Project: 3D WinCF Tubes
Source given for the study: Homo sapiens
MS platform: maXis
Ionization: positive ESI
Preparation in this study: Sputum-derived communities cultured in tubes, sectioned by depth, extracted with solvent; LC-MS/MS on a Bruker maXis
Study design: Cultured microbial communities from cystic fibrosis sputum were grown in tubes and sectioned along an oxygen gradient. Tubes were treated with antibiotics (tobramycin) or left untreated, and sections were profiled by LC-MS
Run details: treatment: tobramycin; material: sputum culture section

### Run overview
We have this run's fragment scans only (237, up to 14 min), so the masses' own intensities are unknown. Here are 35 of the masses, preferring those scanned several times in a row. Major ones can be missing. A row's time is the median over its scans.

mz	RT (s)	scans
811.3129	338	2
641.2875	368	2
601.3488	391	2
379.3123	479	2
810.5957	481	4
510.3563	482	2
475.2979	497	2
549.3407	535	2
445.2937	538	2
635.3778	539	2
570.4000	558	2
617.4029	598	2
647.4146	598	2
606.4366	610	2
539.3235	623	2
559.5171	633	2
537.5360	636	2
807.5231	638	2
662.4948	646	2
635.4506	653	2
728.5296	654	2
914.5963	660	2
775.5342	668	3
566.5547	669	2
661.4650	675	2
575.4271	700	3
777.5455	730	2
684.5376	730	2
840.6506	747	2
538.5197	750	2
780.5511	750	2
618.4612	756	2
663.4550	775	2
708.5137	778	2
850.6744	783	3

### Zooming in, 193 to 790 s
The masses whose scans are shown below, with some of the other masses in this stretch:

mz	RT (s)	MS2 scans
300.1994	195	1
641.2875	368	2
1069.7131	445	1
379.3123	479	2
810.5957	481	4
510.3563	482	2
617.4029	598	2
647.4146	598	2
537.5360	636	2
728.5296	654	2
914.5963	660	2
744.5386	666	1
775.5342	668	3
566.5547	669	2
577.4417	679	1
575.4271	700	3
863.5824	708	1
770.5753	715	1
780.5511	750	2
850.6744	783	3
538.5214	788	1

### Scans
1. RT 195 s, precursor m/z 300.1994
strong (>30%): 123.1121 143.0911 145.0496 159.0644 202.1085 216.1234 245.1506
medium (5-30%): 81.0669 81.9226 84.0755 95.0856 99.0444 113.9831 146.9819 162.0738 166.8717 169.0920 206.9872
Ion formula probably C12H30NO7+. The call may need more than this one scan. Some main peaks are unassigned, so the spectrum may be mixed.

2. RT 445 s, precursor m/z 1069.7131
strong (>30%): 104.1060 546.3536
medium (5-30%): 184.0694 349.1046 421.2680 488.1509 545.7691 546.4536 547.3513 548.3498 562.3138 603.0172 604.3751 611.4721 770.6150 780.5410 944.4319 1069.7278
Ion formula C52H108N2NaO14P2+; adduct and structure open. This ion alone may not settle the call. Some main peaks are unassigned, so the spectrum may be mixed.

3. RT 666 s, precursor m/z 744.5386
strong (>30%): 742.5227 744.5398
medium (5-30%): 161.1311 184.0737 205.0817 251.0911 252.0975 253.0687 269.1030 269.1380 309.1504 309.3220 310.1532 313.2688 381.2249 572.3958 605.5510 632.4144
Not annotated.

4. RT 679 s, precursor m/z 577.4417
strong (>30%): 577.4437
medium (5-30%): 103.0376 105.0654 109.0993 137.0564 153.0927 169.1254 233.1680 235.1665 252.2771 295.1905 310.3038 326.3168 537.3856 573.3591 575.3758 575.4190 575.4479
Ion formula probably C35H61O6+. This scan alone may not settle the call.

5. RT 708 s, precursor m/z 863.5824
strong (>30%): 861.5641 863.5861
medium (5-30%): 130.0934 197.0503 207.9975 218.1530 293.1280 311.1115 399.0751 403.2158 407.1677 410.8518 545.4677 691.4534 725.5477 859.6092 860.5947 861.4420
No confident match or formula.

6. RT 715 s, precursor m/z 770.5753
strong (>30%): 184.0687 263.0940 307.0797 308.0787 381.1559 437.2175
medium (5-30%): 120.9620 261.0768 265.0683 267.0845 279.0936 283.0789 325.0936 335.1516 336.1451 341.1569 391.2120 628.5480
Ion formula probably C43H81NO8P+. This ion alone may not settle the call.

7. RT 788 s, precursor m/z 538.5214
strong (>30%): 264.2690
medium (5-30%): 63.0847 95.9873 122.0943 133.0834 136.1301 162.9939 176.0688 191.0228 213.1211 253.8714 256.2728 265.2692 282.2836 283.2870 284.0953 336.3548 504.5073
Likely the lipid Cer 34:1;O2 (C34H67NO3, [M+H]+). Some main peaks are unassigned, so the spectrum may be mixed.

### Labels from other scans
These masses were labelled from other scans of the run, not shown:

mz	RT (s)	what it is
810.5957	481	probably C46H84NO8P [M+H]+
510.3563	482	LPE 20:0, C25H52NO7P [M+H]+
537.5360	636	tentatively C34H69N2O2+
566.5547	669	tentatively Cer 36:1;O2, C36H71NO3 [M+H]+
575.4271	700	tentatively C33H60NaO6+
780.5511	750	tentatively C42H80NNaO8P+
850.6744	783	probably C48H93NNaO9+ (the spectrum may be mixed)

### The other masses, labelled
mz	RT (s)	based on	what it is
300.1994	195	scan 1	tentatively C12H30NO7+ (the spectrum may be mixed)
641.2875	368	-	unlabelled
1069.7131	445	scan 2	probably C52H108N2NaO14P2+ (the spectrum may be mixed)
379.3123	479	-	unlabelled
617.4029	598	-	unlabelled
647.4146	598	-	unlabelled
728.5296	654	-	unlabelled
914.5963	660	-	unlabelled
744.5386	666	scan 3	unlabelled
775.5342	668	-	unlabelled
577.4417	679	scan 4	tentatively C35H61O6+
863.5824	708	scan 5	unlabelled
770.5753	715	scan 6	tentatively C43H81NO8P+
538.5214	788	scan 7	likely Cer 34:1;O2, C34H67NO3 [M+H]+ (the spectrum may be mixed)